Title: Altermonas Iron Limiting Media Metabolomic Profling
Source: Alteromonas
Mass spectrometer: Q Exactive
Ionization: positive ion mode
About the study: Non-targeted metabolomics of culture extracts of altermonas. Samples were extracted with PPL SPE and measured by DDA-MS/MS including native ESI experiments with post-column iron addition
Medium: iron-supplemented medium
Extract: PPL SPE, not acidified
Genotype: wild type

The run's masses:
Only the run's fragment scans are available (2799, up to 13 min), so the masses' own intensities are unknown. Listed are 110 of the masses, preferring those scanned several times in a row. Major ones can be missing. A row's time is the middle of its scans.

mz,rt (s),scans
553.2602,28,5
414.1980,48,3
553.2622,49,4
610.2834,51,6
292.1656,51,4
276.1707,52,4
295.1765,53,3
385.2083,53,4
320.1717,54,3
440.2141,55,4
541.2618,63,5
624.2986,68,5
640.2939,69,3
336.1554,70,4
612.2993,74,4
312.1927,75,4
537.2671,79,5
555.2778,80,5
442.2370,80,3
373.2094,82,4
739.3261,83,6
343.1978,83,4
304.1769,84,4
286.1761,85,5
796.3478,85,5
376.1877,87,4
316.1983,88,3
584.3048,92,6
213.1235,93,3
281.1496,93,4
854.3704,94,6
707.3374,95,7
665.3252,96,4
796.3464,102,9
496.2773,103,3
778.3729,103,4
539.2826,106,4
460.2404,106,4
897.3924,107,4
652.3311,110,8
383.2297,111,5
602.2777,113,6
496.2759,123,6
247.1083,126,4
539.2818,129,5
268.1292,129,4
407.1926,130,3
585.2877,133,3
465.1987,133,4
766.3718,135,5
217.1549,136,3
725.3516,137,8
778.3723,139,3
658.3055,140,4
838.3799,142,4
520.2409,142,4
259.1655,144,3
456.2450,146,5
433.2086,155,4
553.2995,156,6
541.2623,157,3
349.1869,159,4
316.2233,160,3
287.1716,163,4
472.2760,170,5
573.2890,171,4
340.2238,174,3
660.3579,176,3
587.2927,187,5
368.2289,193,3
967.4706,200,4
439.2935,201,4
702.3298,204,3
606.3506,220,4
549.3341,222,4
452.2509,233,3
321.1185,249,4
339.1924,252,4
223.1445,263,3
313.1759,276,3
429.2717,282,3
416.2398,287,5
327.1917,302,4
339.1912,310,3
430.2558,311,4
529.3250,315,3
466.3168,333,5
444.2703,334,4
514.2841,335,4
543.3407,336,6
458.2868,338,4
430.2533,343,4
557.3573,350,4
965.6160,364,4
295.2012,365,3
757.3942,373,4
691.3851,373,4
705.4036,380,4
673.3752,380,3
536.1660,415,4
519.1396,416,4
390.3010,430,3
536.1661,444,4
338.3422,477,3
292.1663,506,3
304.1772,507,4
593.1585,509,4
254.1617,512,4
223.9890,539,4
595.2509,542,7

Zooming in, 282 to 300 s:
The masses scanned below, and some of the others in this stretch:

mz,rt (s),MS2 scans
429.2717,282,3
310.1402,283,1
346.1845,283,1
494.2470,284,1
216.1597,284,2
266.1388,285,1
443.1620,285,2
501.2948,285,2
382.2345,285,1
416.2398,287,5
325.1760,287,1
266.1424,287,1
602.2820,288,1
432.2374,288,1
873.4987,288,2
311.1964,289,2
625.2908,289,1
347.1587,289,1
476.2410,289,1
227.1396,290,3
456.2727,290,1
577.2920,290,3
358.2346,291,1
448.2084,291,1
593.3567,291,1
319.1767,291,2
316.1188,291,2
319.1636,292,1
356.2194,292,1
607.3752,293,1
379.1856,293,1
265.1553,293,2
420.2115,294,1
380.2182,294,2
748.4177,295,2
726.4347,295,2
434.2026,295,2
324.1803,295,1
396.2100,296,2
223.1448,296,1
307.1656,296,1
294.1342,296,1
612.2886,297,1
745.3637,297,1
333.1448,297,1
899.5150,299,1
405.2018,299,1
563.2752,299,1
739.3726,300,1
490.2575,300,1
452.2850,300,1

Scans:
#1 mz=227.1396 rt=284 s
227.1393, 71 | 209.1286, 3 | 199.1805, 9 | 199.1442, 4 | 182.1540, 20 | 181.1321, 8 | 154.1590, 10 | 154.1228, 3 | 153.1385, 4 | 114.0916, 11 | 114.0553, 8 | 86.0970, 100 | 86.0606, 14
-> The ion is C11H19N2O3+.
Peak assignments:
  86.0606 C4H8NO+ loss of C7H11NO2
  86.0970 C5H12N+ loss of C6H7NO3
  114.0553 C5H8NO2+ loss of C6H11NO
  114.0916 C6H12NO+ loss of C5H7NO2
  153.1385 C9H17N2+ loss of C2H2O3
  227.1393 C11H19N2O3+ (precursor)

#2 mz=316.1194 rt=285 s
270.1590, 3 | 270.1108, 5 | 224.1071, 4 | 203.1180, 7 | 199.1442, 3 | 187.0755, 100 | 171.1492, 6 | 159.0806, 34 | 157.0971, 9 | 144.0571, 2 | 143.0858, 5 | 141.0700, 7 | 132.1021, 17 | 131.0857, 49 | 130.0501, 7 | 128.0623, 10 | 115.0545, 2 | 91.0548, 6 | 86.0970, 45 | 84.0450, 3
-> The ion is C17H18NO5+. Class: Carboxylic acids and derivatives.
Peak assignments:
  86.0970 C5H12N+
  91.0548 C7H7+
  128.0623 C10H8+•
  130.0501 C5H8NO3+ loss of C12H10O2
  131.0857 C10H11+ loss of C7H7NO5
  141.0700 C11H9+ loss of C6H9NO5
  143.0858 C11H11+ loss of C6H7NO5
  159.0806 C11H11O+ loss of C6H7NO4
  187.0755 C12H11O2+ loss of C5H7NO3
  224.1071 C15H14NO+ loss of C2H4O4

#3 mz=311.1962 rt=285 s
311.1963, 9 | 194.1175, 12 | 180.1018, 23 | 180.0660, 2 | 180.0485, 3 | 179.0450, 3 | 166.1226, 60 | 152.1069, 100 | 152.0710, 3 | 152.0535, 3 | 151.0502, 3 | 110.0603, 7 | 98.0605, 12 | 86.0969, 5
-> C16H27N2O4+; most likely C16H26N2O4 as [M+H]+. No structure assigned. Class: Carboxylic acids and derivatives.
Peak assignments:
  86.0969 C5H12N+
  98.0605 C5H8NO+
  110.0603 C6H8NO+
  152.1069 C9H14NO+ loss of C7H13NO3
  166.1226 C10H16NO+ loss of C6H11NO3
  180.1018 C10H14NO2+ loss of C6H13NO2
  194.1175 C11H16NO2+ loss of C5H11NO2
  311.1963 C16H27N2O4+ (precursor)

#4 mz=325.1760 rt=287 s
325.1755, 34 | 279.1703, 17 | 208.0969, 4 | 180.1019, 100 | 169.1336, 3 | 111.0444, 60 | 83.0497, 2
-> The ion is C16H25N2O5+.
Peak assignments:
  111.0444 C6H7O2+
  180.1019 C10H14NO2+ loss of C6H11NO3
  279.1703 C15H23N2O3+ loss of CH2O2
  325.1755 C16H25N2O5+ (precursor)

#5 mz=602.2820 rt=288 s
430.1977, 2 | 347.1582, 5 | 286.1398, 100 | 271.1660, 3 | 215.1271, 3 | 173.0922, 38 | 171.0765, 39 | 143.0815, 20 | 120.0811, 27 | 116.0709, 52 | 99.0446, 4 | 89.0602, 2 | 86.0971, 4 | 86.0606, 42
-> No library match. Formula candidates: C29H40N5O9+ 0.13. By mass alone: 173.0922 C7H13N2O3+, 171.0765 C7H11N2O3+, 143.0815 C6H11N2O2+, 120.0811 C8H10N+, 116.0709 C5H10NO2+, 86.0606 C4H8NO+. Often a marker: 120.0811 (phenylalanine immonium); isomers are possible.

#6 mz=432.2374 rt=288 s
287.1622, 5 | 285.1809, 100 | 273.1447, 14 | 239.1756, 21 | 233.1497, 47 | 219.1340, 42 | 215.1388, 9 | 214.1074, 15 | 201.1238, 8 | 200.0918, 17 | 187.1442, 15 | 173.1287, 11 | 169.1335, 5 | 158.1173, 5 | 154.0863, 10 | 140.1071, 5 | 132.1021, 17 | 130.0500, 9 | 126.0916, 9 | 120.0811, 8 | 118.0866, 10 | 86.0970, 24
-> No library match. Formula: undetermined. By mass alone: 132.1021 C6H14NO2+, 130.0500 C5H8NO3+, 126.0916 C7H12NO+, 120.0811 C8H10N+, 118.0866 C5H12NO2+, 86.0970 C5H12N+. Often a marker: 86.0970 (leucine or isoleucine immonium); isomers are possible.

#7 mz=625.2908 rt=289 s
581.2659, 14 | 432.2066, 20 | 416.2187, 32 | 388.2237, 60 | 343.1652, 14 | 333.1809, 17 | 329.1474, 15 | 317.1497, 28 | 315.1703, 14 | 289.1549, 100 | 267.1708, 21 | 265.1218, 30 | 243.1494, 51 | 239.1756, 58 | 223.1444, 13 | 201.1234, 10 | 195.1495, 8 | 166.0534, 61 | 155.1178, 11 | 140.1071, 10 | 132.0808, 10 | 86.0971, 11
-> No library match. Formula: undetermined. By mass alone: 132.0808 C9H10N+, 86.0971 C5H12N+.

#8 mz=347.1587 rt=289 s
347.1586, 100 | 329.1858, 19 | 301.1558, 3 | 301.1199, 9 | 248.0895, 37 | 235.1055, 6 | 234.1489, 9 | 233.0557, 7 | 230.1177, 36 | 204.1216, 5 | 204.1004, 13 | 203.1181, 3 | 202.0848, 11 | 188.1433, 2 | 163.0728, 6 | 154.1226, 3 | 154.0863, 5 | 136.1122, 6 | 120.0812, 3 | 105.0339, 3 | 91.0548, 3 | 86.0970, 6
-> Ion formula probably C18H23N2O5+. A better scan would help confirm this.
Peak assignments:
  86.0970 C5H12N+
  91.0548 C7H7+
  105.0339 C7H5O+
  120.0812 C8H10N+
  136.1122 C9H14N+
  154.0863 C8H12NO2+ loss of C10H11NO3
  154.1226 C9H16NO+ loss of C9H7NO4
  188.1433 C13H18N+ loss of C5H5NO5
  203.1181 C12H15N2O+ loss of C6H8O4
  230.1177 C14H16NO2+ loss of C4H7NO3
  233.0557 C11H9N2O4+ loss of C7H14O
  234.1489 C14H20NO2+ loss of C4H3NO3
  301.1199 C16H17N2O4+ loss of C2H6O
  301.1558 C17H21N2O3+ loss of CH2O2
  347.1586 C18H23N2O5+ (precursor)

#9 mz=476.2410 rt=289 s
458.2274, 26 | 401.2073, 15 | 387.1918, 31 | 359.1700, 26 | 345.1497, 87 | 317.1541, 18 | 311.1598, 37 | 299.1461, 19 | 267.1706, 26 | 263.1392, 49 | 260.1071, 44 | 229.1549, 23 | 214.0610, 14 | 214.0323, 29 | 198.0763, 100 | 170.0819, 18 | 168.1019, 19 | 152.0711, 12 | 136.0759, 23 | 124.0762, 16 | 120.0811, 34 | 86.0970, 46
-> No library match. Formula candidates: C24H34N3O7+ 0.32. Neutral losses: C2H5NO2 to 401.2073. By mass alone: 170.0819 C8H12NO3+, 152.0711 C8H10NO2+, 136.0759 C8H10NO+, 124.0762 C7H10NO+, 120.0811 C8H10N+, 86.0970 C5H12N+. Often a marker: 136.0759 (tyrosine immonium), 120.0811 (phenylalanine immonium), 86.0970 (leucine or isoleucine immonium); isomers are possible.

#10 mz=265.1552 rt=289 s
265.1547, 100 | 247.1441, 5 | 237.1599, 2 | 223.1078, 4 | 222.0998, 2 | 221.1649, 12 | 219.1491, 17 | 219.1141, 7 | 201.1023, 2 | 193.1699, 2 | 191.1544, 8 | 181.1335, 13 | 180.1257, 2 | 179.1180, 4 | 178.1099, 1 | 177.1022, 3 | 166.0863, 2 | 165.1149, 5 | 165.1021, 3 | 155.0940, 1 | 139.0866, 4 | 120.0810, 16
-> The ion is C14H21N2O3+.
Peak assignments:
  120.0810 C8H10N+ loss of C6H11NO3
  139.0866 C7H11N2O+ loss of C7H10O2
  165.1021 C9H13N2O+ loss of C5H8O2
  165.1149 C10H15NO+•
  166.0863 C9H12NO2+ loss of C5H9NO
  177.1022 C10H13N2O+ loss of C4H8O2
  179.1180 C10H15N2O+ loss of C4H6O2
  180.1257 C10H16N2O+•
  181.1335 C10H17N2O+ loss of C4H4O2
  191.1544 C12H19N2+ loss of C2H2O3
  193.1699 C12H21N2+ loss of C2O3
  201.1023 C12H13N2O+
  219.1141 C12H15N2O2+ loss of C2H6O
  219.1491 C13H19N2O+ loss of CH2O2
  221.1649 C13H21N2O+ loss of CO2
  222.0998 C11H14N2O3+•
  223.1078 C11H15N2O3+ loss of C3H6
  237.1599 C13H21N2O2+ loss of CO
  247.1441 C14H19N2O2+ loss of H2O
  265.1547 C14H21N2O3+ (precursor)

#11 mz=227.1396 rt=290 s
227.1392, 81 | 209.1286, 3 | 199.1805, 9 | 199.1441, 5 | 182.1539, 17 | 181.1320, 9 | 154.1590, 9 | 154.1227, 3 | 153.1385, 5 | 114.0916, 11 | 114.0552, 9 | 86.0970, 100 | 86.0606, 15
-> The ion is C11H19N2O3+.
Peak assignments:
  86.0606 C4H8NO+ loss of C7H11NO2
  86.0970 C5H12N+ loss of C6H7NO3
  114.0552 C5H8NO2+ loss of C6H11NO
  114.0916 C6H12NO+ loss of C5H7NO2
  153.1385 C9H17N2+ loss of C2H2O3
  199.1441 C10H19N2O2+ loss of CO
  227.1392 C11H19N2O3+ (precursor)

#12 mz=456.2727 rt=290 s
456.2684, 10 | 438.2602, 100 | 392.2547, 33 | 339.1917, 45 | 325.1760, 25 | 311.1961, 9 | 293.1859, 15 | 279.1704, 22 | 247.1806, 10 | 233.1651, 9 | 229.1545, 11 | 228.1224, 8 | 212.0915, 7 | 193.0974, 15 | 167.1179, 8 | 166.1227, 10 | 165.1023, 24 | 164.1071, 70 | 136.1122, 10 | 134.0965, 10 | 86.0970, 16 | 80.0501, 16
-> Ion formula probably C22H38N3O7+. A better scan would help confirm this.
Peak assignments:
  80.0501 C5H6N+
  86.0970 C5H12N+
  134.0965 C9H12N+
  136.1122 C9H14N+
  164.1071 C10H14NO+
  165.1023 C9H13N2O+
  166.1227 C10H16NO+
  167.1179 C9H15N2O+
  193.0974 C10H13N2O2+
  212.0915 C10H14NO4+
  228.1224 C11H18NO4+
  229.1545 C11H21N2O3+
  233.1651 C14H21N2O+
  247.1806 C15H23N2O+
  279.1704 C15H23N2O3+ loss of C7H15NO4
  293.1859 C16H25N2O3+ loss of C6H13NO4
  311.1961 C16H27N2O4+ loss of C6H11NO3
  325.1760 C16H25N2O5+ loss of C6H13NO2
  339.1917 C17H27N2O5+ loss of C5H11NO2
  392.2547 C21H34N3O4+ loss of CH2O2 + H2O
  438.2602 C22H36N3O6+ loss of H2O
  456.2684 C22H38N3O7+ (precursor)

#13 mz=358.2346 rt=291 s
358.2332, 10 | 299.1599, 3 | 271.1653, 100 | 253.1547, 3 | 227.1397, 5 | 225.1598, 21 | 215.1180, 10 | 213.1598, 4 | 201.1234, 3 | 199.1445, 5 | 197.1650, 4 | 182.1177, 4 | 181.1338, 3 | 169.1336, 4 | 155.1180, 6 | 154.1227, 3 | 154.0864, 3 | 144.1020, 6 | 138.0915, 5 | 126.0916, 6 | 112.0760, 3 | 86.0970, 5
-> Ion formula probably C17H32N3O5+.
Peak assignments:
  86.0970 C5H12N+
  126.0916 C7H12NO+
  138.0915 C8H12NO+
  144.1020 C7H14NO2+
  155.1180 C8H15N2O+
  197.1650 C11H21N2O+ loss of C6H11NO4
  199.1445 C10H19N2O2+ loss of C7H13NO3
  225.1598 C12H21N2O2+ loss of C5H11NO3
  227.1397 C11H19N2O3+ loss of C6H13NO2
  271.1653 C13H23N2O4+ loss of C4H9NO
  358.2332 C17H32N3O5+ (precursor)

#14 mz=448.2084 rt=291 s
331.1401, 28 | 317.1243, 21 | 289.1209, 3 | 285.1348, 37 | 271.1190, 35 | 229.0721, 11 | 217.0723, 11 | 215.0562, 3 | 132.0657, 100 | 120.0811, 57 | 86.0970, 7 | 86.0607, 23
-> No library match. Formula candidates: C22H30N3O7+ 0.75. The first would be C22H29N3O7 as [M+H]+. If C22H30N3O7+: assigned ions: 285.1348 C14H21O6+, 271.1190 C13H19O6+, 229.0721 C10H13O6+, 132.0657 C5H10NO3+, 120.0811 C8H10N+, 86.0970 C5H12N+, 86.0607 C4H8NO+.

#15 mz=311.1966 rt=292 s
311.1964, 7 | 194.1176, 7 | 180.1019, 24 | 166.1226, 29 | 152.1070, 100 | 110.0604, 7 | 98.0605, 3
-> The ion is C16H27N2O4+.
Peak assignments:
  110.0604 C6H8NO+
  152.1070 C9H14NO+ loss of C7H13NO3
  166.1226 C10H16NO+ loss of C6H11NO3
  180.1019 C10H14NO2+ loss of C6H13NO2
  194.1176 C11H16NO2+ loss of C5H11NO2
  311.1964 C16H27N2O4+ (precursor)

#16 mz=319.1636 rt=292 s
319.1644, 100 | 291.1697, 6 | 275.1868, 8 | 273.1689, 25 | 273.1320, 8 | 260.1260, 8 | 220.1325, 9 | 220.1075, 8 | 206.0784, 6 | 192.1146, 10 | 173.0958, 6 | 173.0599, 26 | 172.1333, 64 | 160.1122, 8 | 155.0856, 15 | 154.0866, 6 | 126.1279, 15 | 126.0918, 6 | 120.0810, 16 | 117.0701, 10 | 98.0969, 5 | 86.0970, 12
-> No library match. Formula: undetermined. By mass alone: 160.1122 C11H14N+, 155.0856 C12H11+, 154.0866 C8H12NO2+, 126.1279 C8H16N+, 126.0918 C7H12NO+, 120.0810 C8H10N+, 117.0701 C9H9+, 98.0969 C6H12N+, 86.0970 C5H12N+. Often a marker: 120.0810 (phenylalanine immonium), 86.0970 (leucine or isoleucine immonium); isomers are possible.

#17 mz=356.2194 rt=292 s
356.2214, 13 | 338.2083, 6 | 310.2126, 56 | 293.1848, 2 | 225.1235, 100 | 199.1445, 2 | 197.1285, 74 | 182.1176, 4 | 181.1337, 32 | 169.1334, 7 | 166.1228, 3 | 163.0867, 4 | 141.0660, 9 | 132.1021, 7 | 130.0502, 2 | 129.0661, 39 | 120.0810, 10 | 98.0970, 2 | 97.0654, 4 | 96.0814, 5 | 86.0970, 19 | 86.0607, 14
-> C17H30N3O5+; most likely C17H29N3O5 as [M+H]+. No structure assigned.
Peak assignments:
  86.0607 C4H8NO+
  86.0970 C5H12N+
  96.0814 C6H10N+
  97.0654 C6H9O+
  120.0810 C8H10N+
  129.0661 C5H9N2O2+
  132.1021 C6H14NO2+
  141.0660 C6H9N2O2+
  169.1334 C9H17N2O+ loss of C8H13NO4
  181.1337 C10H17N2O+ loss of C7H13NO4
  182.1176 C10H16NO2+ loss of C7H14N2O3
  197.1285 C10H17N2O2+ loss of C7H13NO3
  225.1235 C11H17N2O3+ loss of C6H13NO2
  310.2126 C16H28N3O3+ loss of CH2O2
  338.2083 C17H28N3O4+ loss of H2O
  356.2214 C17H30N3O5+ (precursor)

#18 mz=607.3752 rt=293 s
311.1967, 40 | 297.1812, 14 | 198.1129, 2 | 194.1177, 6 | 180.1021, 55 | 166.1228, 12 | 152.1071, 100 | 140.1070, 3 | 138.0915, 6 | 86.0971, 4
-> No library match. Formula candidates: C36H51N2O6+ 0.22. By mass alone: 138.0915 C8H12NO+.

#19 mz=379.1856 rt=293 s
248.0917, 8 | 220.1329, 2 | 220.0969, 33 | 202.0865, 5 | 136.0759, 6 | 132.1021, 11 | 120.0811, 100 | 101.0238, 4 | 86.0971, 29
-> C19H27N2O6+; most likely C19H26N2O6 as [M+H]+. No structure assigned. Class: Carboxylic acids and derivatives.
Peak assignments:
  86.0971 C5H12N+
  120.0811 C8H10N+
  132.1021 C6H14NO2+
  136.0759 C8H10NO+
  202.0865 C12H12NO2+ loss of C7H15NO4
  220.0969 C12H14NO3+ loss of C7H13NO3
  248.0917 C13H14NO4+ loss of C6H13NO2

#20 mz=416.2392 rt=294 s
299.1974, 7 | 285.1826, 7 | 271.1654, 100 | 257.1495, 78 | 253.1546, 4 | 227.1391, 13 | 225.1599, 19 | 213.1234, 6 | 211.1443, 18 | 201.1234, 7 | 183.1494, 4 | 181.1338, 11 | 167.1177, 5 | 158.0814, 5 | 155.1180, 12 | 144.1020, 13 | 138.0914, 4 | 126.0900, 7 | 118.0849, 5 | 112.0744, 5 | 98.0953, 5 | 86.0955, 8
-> C19H34N3O7+; most likely C19H33N3O7 as [M+H]+. No structure assigned.
Peak assignments:
  138.0914 C8H12NO+
  144.1020 C7H14NO2+
  155.1180 C8H15N2O+
  158.0814 C7H12NO3+
  167.1177 C9H15N2O+
  181.1338 C10H17N2O+
  201.1234 C9H17N2O3+
  211.1443 C11H19N2O2+
  213.1234 C10H17N2O3+
  225.1599 C12H21N2O2+ loss of C7H13NO5
  227.1391 C11H19N2O3+ loss of C8H15NO4
  253.1546 C13H21N2O3+ loss of C6H13NO4
  257.1495 C12H21N2O4+ loss of C7H13NO3
  271.1654 C13H23N2O4+ loss of C6H11NO3
  285.1826 C14H25N2O4+ loss of C5H9NO3
  299.1974 C15H27N2O4+ loss of C4H7NO3

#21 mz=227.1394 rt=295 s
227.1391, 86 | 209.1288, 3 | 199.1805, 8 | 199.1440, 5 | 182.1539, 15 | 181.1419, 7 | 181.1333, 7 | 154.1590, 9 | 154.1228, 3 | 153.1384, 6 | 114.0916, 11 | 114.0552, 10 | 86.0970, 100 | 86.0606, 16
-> The ion is C11H19N2O3+. Class: Carboxylic acids and derivatives.
Peak assignments:
  86.0606 C4H8NO+ loss of C7H11NO2
  86.0970 C5H12N+ loss of C6H7NO3
  114.0552 C5H8NO2+ loss of C6H11NO
  114.0916 C6H12NO+ loss of C5H7NO2
  153.1384 C9H17N2+ loss of C2H2O3
  181.1333 C10H17N2O+ loss of CH2O2
  199.1440 C10H19N2O2+ loss of CO
  227.1391 C11H19N2O3+ (precursor)

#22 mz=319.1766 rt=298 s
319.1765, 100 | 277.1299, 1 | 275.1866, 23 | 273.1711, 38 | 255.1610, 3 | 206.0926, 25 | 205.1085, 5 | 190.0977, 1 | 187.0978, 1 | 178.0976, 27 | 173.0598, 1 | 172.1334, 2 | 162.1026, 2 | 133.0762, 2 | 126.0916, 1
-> C16H23N4O3+; most likely C16H22N4O3 as [M+H]+. No structure assigned.
Peak assignments:
  133.0762 C8H9N2+ loss of C8H14N2O3
  162.1026 C9H12N3+ loss of C7H11NO3
  172.1334 C9H18NO2+ loss of C7H5N3O
  178.0976 C9H12N3O+ loss of C7H11NO2
  205.1085 C10H13N4O+ loss of C6H10O2
  206.0926 C10H12N3O2+ loss of C6H11NO
  255.1610 C15H19N4+ loss of CH2O2 + H2O
  273.1711 C15H21N4O+ loss of CH2O2
  275.1866 C15H23N4O+ loss of CO2
  319.1765 C16H23N4O3+ (precursor)

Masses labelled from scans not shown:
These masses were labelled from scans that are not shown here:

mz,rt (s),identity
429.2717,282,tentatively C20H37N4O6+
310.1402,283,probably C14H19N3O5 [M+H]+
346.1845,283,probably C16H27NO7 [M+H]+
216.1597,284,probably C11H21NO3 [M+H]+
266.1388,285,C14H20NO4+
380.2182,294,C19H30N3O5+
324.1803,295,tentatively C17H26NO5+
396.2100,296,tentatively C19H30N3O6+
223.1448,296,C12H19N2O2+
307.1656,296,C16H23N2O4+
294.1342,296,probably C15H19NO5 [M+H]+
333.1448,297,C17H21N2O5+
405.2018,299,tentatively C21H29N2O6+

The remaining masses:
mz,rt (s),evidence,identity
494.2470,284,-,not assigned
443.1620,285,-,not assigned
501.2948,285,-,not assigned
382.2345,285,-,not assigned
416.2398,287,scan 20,probably C19H33N3O7 [M+H]+
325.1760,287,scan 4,C16H25N2O5+
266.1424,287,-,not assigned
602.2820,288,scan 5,not assigned
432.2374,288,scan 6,not assigned
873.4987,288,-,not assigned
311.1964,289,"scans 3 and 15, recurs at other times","probably C16H26N2O4 [M+H]+ (perhaps background, or a peak's tail)"
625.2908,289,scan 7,not assigned
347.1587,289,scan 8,tentatively C18H23N2O5+
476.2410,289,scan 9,not assigned
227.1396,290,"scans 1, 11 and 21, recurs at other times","C11H19N2O3+ (perhaps background, or a peak's tail)"
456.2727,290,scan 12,tentatively C22H38N3O7+
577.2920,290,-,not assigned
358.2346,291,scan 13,tentatively C17H32N3O5+
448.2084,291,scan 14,not assigned
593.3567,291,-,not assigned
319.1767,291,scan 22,probably C16H22N4O3 [M+H]+
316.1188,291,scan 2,C17H18NO5+
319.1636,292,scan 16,not assigned
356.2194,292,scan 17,probably C17H29N3O5 [M+H]+
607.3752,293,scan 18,not assigned
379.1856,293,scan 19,probably C19H26N2O6 [M+H]+
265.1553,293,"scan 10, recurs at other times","C14H21N2O3+ (perhaps background, or a peak's tail)"
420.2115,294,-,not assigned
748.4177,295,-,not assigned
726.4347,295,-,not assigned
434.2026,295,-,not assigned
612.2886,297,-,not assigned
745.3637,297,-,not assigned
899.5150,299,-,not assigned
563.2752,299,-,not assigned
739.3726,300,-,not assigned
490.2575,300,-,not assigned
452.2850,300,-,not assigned